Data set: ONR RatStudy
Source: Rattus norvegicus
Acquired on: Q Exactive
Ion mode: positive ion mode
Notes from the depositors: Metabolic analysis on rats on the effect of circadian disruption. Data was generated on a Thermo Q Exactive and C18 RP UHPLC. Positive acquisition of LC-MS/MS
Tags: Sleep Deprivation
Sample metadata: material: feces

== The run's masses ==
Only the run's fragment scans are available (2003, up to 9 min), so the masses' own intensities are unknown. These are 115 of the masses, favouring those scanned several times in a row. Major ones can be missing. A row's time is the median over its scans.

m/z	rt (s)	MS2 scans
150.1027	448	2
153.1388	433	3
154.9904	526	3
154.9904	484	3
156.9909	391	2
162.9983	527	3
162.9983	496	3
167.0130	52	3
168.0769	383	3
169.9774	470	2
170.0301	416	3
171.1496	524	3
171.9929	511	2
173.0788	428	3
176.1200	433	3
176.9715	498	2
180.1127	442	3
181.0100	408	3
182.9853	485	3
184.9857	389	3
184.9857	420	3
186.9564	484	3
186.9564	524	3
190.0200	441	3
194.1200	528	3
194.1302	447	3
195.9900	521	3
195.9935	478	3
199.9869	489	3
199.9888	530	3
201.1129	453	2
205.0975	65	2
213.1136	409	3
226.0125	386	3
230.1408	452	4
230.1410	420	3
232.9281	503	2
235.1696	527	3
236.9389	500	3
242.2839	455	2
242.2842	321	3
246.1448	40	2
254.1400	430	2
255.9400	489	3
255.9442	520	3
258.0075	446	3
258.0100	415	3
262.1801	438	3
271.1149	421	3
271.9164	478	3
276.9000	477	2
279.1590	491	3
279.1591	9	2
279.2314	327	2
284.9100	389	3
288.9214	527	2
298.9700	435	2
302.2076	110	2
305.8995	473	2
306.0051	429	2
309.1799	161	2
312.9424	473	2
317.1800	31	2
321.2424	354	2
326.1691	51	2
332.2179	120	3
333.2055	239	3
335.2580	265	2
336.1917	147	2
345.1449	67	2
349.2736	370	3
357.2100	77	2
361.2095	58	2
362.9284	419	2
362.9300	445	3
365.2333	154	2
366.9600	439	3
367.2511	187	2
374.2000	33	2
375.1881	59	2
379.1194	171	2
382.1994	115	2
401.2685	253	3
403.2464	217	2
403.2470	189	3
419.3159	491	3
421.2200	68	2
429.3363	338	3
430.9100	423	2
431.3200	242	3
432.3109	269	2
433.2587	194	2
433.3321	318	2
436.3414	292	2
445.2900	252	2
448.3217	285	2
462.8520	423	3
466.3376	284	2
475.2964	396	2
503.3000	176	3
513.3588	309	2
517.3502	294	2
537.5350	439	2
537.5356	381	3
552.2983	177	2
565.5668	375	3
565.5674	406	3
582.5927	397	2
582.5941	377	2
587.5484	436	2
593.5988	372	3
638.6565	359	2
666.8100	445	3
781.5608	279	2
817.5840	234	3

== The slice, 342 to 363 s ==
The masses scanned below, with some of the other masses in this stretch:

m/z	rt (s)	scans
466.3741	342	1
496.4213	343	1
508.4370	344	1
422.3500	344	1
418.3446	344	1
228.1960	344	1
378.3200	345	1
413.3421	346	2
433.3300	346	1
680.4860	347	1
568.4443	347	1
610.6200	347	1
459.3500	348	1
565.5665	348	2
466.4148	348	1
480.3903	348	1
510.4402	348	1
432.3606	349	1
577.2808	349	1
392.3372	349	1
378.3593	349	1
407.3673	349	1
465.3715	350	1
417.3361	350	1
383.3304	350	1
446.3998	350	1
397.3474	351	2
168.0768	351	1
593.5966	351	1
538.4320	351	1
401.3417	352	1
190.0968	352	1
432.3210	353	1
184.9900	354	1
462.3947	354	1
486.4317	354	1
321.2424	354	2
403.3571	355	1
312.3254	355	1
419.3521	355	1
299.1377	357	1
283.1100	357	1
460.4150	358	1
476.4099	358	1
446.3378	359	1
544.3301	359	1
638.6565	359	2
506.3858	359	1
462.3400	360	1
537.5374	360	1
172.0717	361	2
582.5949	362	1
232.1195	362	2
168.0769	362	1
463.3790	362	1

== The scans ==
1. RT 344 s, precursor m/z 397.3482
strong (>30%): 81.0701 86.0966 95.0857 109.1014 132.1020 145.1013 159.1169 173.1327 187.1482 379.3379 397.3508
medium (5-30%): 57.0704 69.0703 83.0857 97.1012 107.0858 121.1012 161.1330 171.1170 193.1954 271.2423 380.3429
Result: Losses from the precursor: H2O to 379.3379. Small ions: 173.1327 C13H17+, 171.1170 C13H15+, 161.1330 C12H17+, 159.1169 C12H15+, 145.1013 C11H13+, 121.1012 C9H13+, 109.1014 C8H13+, 107.0858 C8H11+, 97.1012 C7H13+, 95.0857 C7H11+, 86.0966 C5H12N+, 83.0857 C6H11+, 81.0701 C6H9+, 69.0703 C5H9+, 57.0704 C4H9+. Possible markers: 86.0966 (leucine or isoleucine immonium). No confident formula. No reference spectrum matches.

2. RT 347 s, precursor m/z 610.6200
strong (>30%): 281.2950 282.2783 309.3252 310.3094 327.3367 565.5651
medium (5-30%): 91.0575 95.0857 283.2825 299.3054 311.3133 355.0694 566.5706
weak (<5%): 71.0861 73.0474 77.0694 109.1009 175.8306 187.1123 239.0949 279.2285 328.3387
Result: Losses from the precursor: C2H7N to 565.5651. Small ions: 95.0857 C7H11+. No confident formula. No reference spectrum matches.

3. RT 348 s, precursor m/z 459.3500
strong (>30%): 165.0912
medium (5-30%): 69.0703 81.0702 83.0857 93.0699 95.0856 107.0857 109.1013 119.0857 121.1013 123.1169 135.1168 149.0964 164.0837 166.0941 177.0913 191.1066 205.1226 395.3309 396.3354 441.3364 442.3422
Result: Ion C29H47O4+, likely [M+H]+ of C29H46O4; structure open. (p = 0.78). Likely class: Prenol lipids.
Possible structures for C29H46O4 [M+H]+ (probability):
  CC(=CCCC(C)CCCC(C)CCCC1(C)CCc2c(C)c(O)c(C)c(C)c2O1)C(=O)O (in silico) 9%
  Cc1c(C)c2c(c(C=O)c1O)CCC(C)(C(=O)CCC(C)CCCC(C)CCCC(C)C)O2 7%
  Cc1c(C)c2c(c(C)c1OCCCCC(=O)O)CCC(C)(C=CCC(C)CCCC(C)C)O2 4%
  something else 80%
Fragment ions:
  m/z 441.3364 C29H45O3+ loss of H2O
  m/z 395.3309 C28H43O+ loss of CH2O2 + H2O
  m/z 205.1226 C13H17O2+
  m/z 191.1066 C12H15O2+
  m/z 177.0913 C11H13O2+
  m/z 165.0912 C10H13O2+
  m/z 149.0964 C10H13O+
  m/z 135.1168 C10H15+
  m/z 123.1169 C9H15+
  m/z 121.1013 C9H13+
  m/z 119.0857 C9H11+
  m/z 109.1013 C8H13+
  m/z 107.0857 C8H11+
  m/z 95.0856 C7H11+
  m/z 93.0699 C7H9+
  m/z 83.0857 C6H11+
  m/z 81.0702 C6H9+
  m/z 69.0703 C5H9+

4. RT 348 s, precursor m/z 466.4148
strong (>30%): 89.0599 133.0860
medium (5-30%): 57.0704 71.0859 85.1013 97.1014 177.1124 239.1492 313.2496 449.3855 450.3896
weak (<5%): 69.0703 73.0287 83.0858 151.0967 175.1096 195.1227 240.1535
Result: Small ions: 97.1014 C7H13+, 89.0599 C4H9O2+, 85.1013 C6H13+, 71.0859 C5H11+, 57.0704 C4H9+. Possible markers: 89.0599 (polyethylene glycol unit). No confident formula. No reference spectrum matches.

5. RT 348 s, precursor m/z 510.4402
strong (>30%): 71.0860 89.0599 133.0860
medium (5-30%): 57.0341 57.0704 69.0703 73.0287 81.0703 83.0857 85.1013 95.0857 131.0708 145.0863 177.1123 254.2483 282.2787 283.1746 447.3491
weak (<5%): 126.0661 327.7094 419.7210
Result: Tentatively CCCCCCCCCCCCCCCOCCOCCOCCOCCOCCOCCO or a related isomer (C27H56O7, [M+NH4]+). (p = 0.63).
Fragment ions:
  m/z 283.1746 C12H27O7+
  m/z 254.2483 C16H32NO+
  m/z 145.0863 C7H13O3+
  m/z 131.0708 C6H11O3+
  m/z 95.0857 C7H11+
  m/z 85.1013 C6H13+
  m/z 83.0857 C6H11+
  m/z 81.0703 C6H9+
  m/z 73.0287 C3H5O2+
  m/z 71.0860 C5H11+
  m/z 69.0703 C5H9+
  m/z 57.0704 C4H9+
  m/z 57.0341 C3H5O+

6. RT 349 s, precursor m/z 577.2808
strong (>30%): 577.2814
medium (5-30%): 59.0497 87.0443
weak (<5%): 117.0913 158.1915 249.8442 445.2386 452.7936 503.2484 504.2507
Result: Tentative composition C35H37N4O4+. (p = 0.65).
Possible structures for C35H36N4O4 [M+H]+ (probability):
  C=CC1=C(C)C2=NC1=CC1=NC(=CC3=NC(=CC4=NC(=C2)C(C)=C4C)C(C)=C3CCC(=O)OC)C(CCC(=O)OC)=C1C (in silico) 13%
  something else 87%
Fragment ions:
  m/z 577.2814 C35H37N4O4+ (precursor)
  m/z 504.2507 C34H34NO3+ loss of CH3N3O
  m/z 445.2386 C30H29N4+
  m/z 158.1915 C10H24N+
  m/z 117.0913 C6H13O2+
  m/z 87.0443 C4H7O2+
  m/z 59.0497 C3H7O+

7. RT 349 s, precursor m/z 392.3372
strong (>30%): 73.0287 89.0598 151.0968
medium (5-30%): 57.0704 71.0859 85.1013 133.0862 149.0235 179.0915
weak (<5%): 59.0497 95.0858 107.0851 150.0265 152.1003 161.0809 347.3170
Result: Ion C21H46NO5+, likely [M+NH4]+ of C21H42O5; structure open. (p = 0.78).
Possible structures for C21H42O5 [M+NH4]+ (probability):
  CCCCCCCCCCCCCCOCCOCCOCCOC=O (in silico) 19%
  something else 81%
Fragment ions:
  m/z 179.0915 C7H15O5+
  m/z 151.0968 C6H15O4+
  m/z 85.1013 C6H13+
  m/z 73.0287 C3H5O2+
  m/z 71.0859 C5H11+
  m/z 57.0704 C4H9+

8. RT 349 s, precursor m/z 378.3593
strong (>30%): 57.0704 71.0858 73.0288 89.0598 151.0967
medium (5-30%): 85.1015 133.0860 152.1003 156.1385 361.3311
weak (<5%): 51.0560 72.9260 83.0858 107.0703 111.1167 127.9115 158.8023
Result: Composition C21H48NO4+; not identified further. (p = 0.99).
Fragment ions:
  m/z 361.3311 C21H45O4+ loss of NH3
  m/z 156.1385 C9H18NO+
  m/z 151.0967 C6H15O4+
  m/z 107.0703 C4H11O3+
  m/z 85.1015 C6H13+
  m/z 83.0858 C6H11+
  m/z 73.0288 C3H5O2+
  m/z 71.0858 C5H11+
  m/z 57.0704 C4H9+

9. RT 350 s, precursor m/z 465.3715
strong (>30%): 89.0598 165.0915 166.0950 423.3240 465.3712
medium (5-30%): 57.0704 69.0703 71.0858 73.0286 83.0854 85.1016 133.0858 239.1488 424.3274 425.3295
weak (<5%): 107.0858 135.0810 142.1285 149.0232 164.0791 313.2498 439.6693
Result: Losses from the precursor: C3H6 to 423.3240. Small ions: 135.0810 C9H11O+, 107.0858 C8H11+, 89.0598 C4H9O2+, 85.1016 C6H13+, 83.0854 C6H11+, 73.0286 C3H5O2+, 71.0858 C5H11+, 69.0703 C5H9+, 57.0704 C4H9+. Possible markers: 89.0598 (polyethylene glycol unit). No confident formula. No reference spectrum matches.

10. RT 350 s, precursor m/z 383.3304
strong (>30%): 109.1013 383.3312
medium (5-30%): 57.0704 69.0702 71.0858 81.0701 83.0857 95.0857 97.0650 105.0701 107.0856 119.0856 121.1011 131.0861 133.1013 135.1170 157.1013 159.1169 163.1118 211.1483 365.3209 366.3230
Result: Composition C27H43O+; not identified further. (p = 1.00). Likely class: Steroids and steroid derivatives.
Fragment ions:
  m/z 383.3312 C27H43O+ (precursor)
  m/z 365.3209 C27H41+ loss of H2O
  m/z 211.1483 C16H19+
  m/z 163.1118 C11H15O+
  m/z 159.1169 C12H15+
  m/z 157.1013 C12H13+
  m/z 135.1170 C10H15+
  m/z 133.1013 C10H13+
  m/z 131.0861 C10H11+
  m/z 121.1011 C9H13+
  m/z 119.0856 C9H11+
  m/z 109.1013 C8H13+
  m/z 107.0856 C8H11+
  m/z 105.0701 C8H9+
  m/z 97.0650 C6H9O+
  m/z 95.0857 C7H11+
  m/z 83.0857 C6H11+
  m/z 81.0701 C6H9+
  m/z 71.0858 C5H11+
  m/z 69.0702 C5H9+
  m/z 57.0704 C4H9+

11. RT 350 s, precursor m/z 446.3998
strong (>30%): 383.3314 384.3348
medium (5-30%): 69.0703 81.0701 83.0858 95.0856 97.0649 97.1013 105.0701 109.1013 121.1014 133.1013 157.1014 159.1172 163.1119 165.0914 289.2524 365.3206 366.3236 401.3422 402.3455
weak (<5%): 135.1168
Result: Losses from the precursor: C2H7N to 401.3422. Small ions: 159.1172 C12H15+, 157.1014 C12H13+, 133.1013 C10H13+, 121.1014 C9H13+, 109.1013 C8H13+, 105.0701 C8H9+, 97.1013 C7H13+, 95.0856 C7H11+, 83.0858 C6H11+, 81.0701 C6H9+, 69.0703 C5H9+. No confident formula. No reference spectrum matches.

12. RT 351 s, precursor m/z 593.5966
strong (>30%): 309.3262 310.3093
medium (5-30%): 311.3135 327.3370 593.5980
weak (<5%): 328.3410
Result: [M+H]+ of C38H76N2O2; probably CCCCCCCCCCCCCCCCCC(=O)NCCNC(=O)CCCCCCCCCCCCCCCCC or a near isomer. (p = 0.75).
Fragment ions:
  m/z 593.5980 C38H77N2O2+ (precursor)
  m/z 327.3370 C20H43N2O+
  m/z 310.3093 C20H40NO+
  m/z 309.3262 C20H41N2+

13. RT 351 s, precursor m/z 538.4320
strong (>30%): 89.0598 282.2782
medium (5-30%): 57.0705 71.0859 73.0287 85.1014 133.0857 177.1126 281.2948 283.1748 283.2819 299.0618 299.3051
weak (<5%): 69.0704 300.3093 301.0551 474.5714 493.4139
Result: Tentative composition C28H60NO8+. (p = 0.82).
Fragment ions:
  m/z 283.1748 C12H27O7+
  m/z 282.2782 C18H36NO+
  m/z 85.1014 C6H13+
  m/z 73.0287 C3H5O2+
  m/z 71.0859 C5H11+
  m/z 57.0705 C4H9+

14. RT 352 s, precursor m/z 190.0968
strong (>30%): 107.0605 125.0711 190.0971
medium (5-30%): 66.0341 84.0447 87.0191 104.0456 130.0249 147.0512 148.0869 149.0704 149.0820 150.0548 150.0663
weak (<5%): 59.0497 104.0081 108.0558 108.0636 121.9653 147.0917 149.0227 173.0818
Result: Ion C10H12N3O+, likely [M+H]+ of C10H11N3O; structure open. This scan alone may not settle the call. (p = 0.75).
Possible structures for C10H11N3O [M+H]+ (probability):
  Cc1cc(C)n2c(=O)cc(C)nc2n1 (in silico) 16%
  something else 84%
Fragment ions:
  m/z 190.0971 C10H12N3O+ (precursor)
  m/z 150.0663 C7H8N3O+ loss of C3H4
  m/z 149.0704 C8H9N2O+ loss of C2H3N
  m/z 148.0869 C8H10N3+ loss of C2H2O
  m/z 147.0917 C9H11N2+ loss of HNCO
  m/z 125.0711 C6H9N2O+ loss of C4H3N
  m/z 108.0558 C5H6N3+ loss of C5H6O
  m/z 107.0605 C6H7N2+ loss of C4H5NO
  m/z 84.0447 C4H6NO+
  m/z 66.0341 C4H4N+
  m/z 59.0497 C3H7O+

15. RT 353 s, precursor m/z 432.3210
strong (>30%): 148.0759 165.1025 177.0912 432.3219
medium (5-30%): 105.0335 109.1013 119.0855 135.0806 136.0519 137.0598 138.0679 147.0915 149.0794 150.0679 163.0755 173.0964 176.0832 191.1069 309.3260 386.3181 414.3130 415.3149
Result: Candidate ion formulas, none certain: C25H42N3O3+, score 0.86. If right, neutral C25H41N3O3, [M+H]+. Under C25H42N3O3+: fragments: 414.3130 C25H40N3O2+, 386.3181 C24H40N3O+, 191.1069 C12H15O2+, 177.0912 C11H13O2+, 173.0964 C12H13O+, 165.1025 C9H13N2O+, 163.0755 C10H11O2+, 148.0759 C9H10NO+, 147.0915 C9H11N2+, 137.0598 C8H9O2+, 135.0806 C9H11O+, 119.0855 C9H11+, 109.1013 C8H13+, 105.0335 C7H5O+. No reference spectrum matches.

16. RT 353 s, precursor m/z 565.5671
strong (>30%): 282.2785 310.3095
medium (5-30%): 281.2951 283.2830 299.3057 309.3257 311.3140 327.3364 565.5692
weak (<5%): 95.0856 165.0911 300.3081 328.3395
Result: [M+H]+ of C36H72N2O2; probably N-[2-(hexadecanoylamino)ethyl]octadecanamide, CCCCCCCCCCCCCCCCCC(=O)NCCNC(=O)CCCCCCCCCCCCCCC or a near isomer. (p = 0.73).
Fragment ions:
  m/z 565.5692 C36H73N2O2+ (precursor)
  m/z 327.3364 C20H43N2O+
  m/z 310.3095 C20H40NO+
  m/z 309.3257 C20H41N2+
  m/z 299.3057 C18H39N2O+
  m/z 282.2785 C18H36NO+
  m/z 281.2951 C18H37N2+

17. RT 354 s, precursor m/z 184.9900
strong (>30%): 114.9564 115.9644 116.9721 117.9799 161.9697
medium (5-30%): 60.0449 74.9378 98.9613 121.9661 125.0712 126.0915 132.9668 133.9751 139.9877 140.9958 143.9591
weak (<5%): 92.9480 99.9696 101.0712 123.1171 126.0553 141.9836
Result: Likely inorganic or metal-containing ion. (p = 0.80)

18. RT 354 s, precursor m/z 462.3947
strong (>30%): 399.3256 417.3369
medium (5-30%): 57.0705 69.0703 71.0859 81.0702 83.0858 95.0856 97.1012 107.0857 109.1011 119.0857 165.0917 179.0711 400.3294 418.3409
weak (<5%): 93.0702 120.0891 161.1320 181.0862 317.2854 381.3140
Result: Tentative composition C29H52NO3+. Another ion of the same compound would help confirm this. (p = 0.89).
Fragment ions:
  m/z 417.3369 C27H45O3+ loss of C2H7N
  m/z 399.3256 C27H43O2+
  m/z 317.2854 C22H37O+
  m/z 179.0711 C10H11O3+
  m/z 165.0917 C10H13O2+
  m/z 119.0857 C9H11+
  m/z 109.1011 C8H13+
  m/z 107.0857 C8H11+
  m/z 97.1012 C7H13+
  m/z 95.0856 C7H11+
  m/z 83.0858 C6H11+
  m/z 81.0702 C6H9+
  m/z 71.0859 C5H11+
  m/z 69.0703 C5H9+
  m/z 57.0705 C4H9+

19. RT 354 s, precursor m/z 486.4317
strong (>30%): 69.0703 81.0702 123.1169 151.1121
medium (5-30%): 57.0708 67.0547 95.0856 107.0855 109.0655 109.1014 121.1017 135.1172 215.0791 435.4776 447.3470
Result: Tentative composition C32H56NO2+. (p = 0.58).
Fragment ions:
  m/z 151.1121 C10H15O+
  m/z 135.1172 C10H15+
  m/z 123.1169 C9H15+
  m/z 121.1017 C9H13+
  m/z 109.1014 C8H13+
  m/z 109.0655 C7H9O+
  m/z 107.0855 C8H11+
  m/z 95.0856 C7H11+
  m/z 81.0702 C6H9+
  m/z 69.0703 C5H9+
  m/z 67.0547 C5H7+
  m/z 57.0708 C4H9+

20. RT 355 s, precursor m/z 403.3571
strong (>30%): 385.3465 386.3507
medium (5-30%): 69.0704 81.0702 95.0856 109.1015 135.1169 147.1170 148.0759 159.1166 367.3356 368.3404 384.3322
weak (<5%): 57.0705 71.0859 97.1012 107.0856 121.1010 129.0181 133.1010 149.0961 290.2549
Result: Tentative composition C27H47O2+. (p = 0.76).
Possible structures for C27H46O2 [M+H]+ (probability):
  7alpha-Hydroxycholesterol, CC(C)CCCC(C)C1CCC2C3C(O)C=C4CC(O)CCC4(C)C3CCC12C 27%
  CC(C)CCCC(C)C1CCC2(O)C3CC=C4CC(O)CCC4(C)C3CCC12C 13%
  5Alpha-Cholestan-3Beta-Ol-6-One, CC(C)CCCC(C)C1CCC2C3CC(=O)C4CC(O)CCC4(C)C3CCC12C 8%
  CCCCCCCCC1CCC2C3CC(=O)C4CC(O)CCC4(C)C3CCC12C 5%
  5a-hydroxy-6-ketocholestane, CC(C)CCCC(C)C1CCC2C3CC(=O)C4(O)CCCCC4(C)C3CCC12C 3%
  something else 44%
Fragment ions:
  m/z 385.3465 C27H45O+ loss of H2O
  m/z 367.3356 C27H43+ loss of 2 H2O
  m/z 159.1166 C12H15+
  m/z 147.1170 C11H15+
  m/z 135.1169 C10H15+
  m/z 109.1015 C8H13+
  m/z 95.0856 C7H11+
  m/z 81.0702 C6H9+
  m/z 69.0704 C5H9+

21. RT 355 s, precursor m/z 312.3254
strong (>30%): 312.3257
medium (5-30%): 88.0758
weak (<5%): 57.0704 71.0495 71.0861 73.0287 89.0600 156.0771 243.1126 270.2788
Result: Tentatively N-hexadecylbutanamide, CCCCCCCCCCCCCCCCNC(=O)CCC or a related isomer (C20H41NO, [M+H]+). (p = 0.50).
Possible structures for C20H41NO [M+H]+ (probability):
  N-hexadecylbutanamide, CCCCCCCCCCCCCCCCNC(=O)CCC 35%
  N-hexadecyl-2-methylpropanamide, CCCCCCCCCCCCCCCCNC(=O)C(C)C 4%
  something else 61%
Fragment ions:
  m/z 312.3257 C20H42NO+ (precursor)
  m/z 270.2788 C17H36NO+ loss of C3H6
  m/z 88.0758 C4H10NO+
  m/z 71.0861 C5H11+
  m/z 71.0495 C4H7O+
  m/z 57.0704 C4H9+

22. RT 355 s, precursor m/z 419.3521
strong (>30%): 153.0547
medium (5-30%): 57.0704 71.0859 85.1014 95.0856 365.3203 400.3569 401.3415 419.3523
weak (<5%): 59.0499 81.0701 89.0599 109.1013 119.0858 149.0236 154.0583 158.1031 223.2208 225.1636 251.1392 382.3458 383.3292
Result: Ion C27H47O3+, likely [M+H]+ of C27H46O3; structure open. (p = 0.93).
Fragment ions:
  m/z 419.3523 C27H47O3+ (precursor)
  m/z 401.3415 C27H45O2+ loss of H2O
  m/z 383.3292 C27H43O+ loss of 2 H2O
  m/z 365.3203 C27H41+ loss of 3 H2O
  m/z 153.0547 C8H9O3+
  m/z 109.1013 C8H13+
  m/z 95.0856 C7H11+
  m/z 85.1014 C6H13+
  m/z 71.0859 C5H11+
  m/z 57.0704 C4H9+

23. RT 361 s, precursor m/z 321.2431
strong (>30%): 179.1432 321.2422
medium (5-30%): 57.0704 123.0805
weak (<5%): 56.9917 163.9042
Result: Ion C20H33O3+, likely [M+H]+ of C20H32O3; structure open. (p = 0.81).
Possible structures for C20H32O3 [M+H]+ (probability):
  butyl (2,3,4-tripropylphenyl) carbonate, CCCCOC(=O)Oc1ccc(CCC)c(CCC)c1CCC 41%
  heptyl (2,3,4-triethylphenyl) carbonate, CCCCCCCOC(=O)Oc1ccc(CC)c(CC)c1CC 8%
  (4-heptyl-2,3-dipropylphenyl) hydrogen carbonate, CCCCCCCc1ccc(OC(=O)O)c(CCC)c1CCC 7%
  something else 44%
Fragment ions:
  m/z 321.2422 C20H33O3+ (precursor)
  m/z 179.1432 C12H19O+
  m/z 123.0805 C8H11O+
  m/z 57.0704 C4H9+

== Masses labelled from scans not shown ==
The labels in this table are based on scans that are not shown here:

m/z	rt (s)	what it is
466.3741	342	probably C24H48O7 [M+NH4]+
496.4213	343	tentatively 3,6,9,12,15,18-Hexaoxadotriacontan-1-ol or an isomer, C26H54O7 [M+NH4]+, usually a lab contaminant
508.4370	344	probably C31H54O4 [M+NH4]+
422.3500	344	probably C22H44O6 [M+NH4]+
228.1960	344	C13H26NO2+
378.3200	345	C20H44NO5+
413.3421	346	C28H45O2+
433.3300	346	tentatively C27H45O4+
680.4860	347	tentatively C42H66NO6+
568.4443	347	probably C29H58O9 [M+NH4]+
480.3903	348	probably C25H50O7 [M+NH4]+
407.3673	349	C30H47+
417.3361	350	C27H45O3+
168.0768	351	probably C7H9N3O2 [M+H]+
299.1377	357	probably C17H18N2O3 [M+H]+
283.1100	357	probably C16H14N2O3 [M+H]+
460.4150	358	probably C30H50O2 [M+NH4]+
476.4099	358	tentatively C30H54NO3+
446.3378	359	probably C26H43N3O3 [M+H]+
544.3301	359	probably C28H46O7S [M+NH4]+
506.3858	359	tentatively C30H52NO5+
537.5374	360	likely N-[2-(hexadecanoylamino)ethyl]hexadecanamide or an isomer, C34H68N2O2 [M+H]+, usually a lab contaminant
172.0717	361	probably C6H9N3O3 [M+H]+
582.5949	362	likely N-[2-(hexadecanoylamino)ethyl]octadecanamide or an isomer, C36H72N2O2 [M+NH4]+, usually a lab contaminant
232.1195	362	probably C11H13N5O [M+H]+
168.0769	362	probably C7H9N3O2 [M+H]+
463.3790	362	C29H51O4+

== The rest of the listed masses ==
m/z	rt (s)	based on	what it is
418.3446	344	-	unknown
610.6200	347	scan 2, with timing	probably [M+NH4]+ of the molecule that gives 593.5966 (C38H76N2O2), usually a lab contaminant
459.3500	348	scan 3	probably C29H46O4 [M+H]+
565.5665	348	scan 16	likely N-[2-(hexadecanoylamino)ethyl]octadecanamide or an isomer, C36H72N2O2 [M+H]+, usually a lab contaminant
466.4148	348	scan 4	unknown
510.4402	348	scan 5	tentatively CCCCCCCCCCCCCCCOCCOCCOCCOCCOCCOCCO or an isomer, C27H56O7 [M+NH4]+, usually a lab contaminant
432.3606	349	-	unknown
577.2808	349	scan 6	tentatively C35H37N4O4+
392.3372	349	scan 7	probably C21H42O5 [M+NH4]+
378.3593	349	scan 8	C21H48NO4+
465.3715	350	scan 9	unknown
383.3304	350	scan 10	C27H43O+
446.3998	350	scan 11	unknown
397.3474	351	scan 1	unknown
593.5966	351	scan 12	likely CCCCCCCCCCCCCCCCCC(=O)NCCNC(=O)CCCCCCCCCCCCCCCCC or an isomer, C38H76N2O2 [M+H]+, usually a lab contaminant
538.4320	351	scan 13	tentatively C28H60NO8+
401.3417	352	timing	probably [M+H-H2O]+ of the molecule that gives 419.3521 (C27H46O3)
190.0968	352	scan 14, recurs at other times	probably C10H11N3O [M+H]+ (perhaps background, or a peak's tail)
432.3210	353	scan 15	unknown
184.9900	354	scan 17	probably an inorganic or metal-containing ion
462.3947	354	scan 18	tentatively C29H52NO3+
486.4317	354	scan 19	tentatively C32H56NO2+
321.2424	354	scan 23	probably C20H32O3 [M+H]+
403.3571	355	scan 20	tentatively C27H47O2+
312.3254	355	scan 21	tentatively N-hexadecylbutanamide or an isomer, C20H41NO [M+H]+, usually a lab contaminant
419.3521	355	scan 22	probably C27H46O3 [M+H]+
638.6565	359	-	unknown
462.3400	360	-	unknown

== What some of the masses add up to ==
- At 351 s, 2 masses probably come from one molecule, likely CCCCCCCCCCCCCCCCCC(=O)NCCNC(=O)CCCCCCCCCCCCCCCCC or an isomer (C38H76N2O2), usually a lab contaminant: 593.5966 [M+H]+ and 610.6200 [M+NH4]+.
- At 355 s, 2 masses probably come from one molecule, C27H46O3: 419.3521 [M+H]+ and 401.3417 [M+H-H2O]+.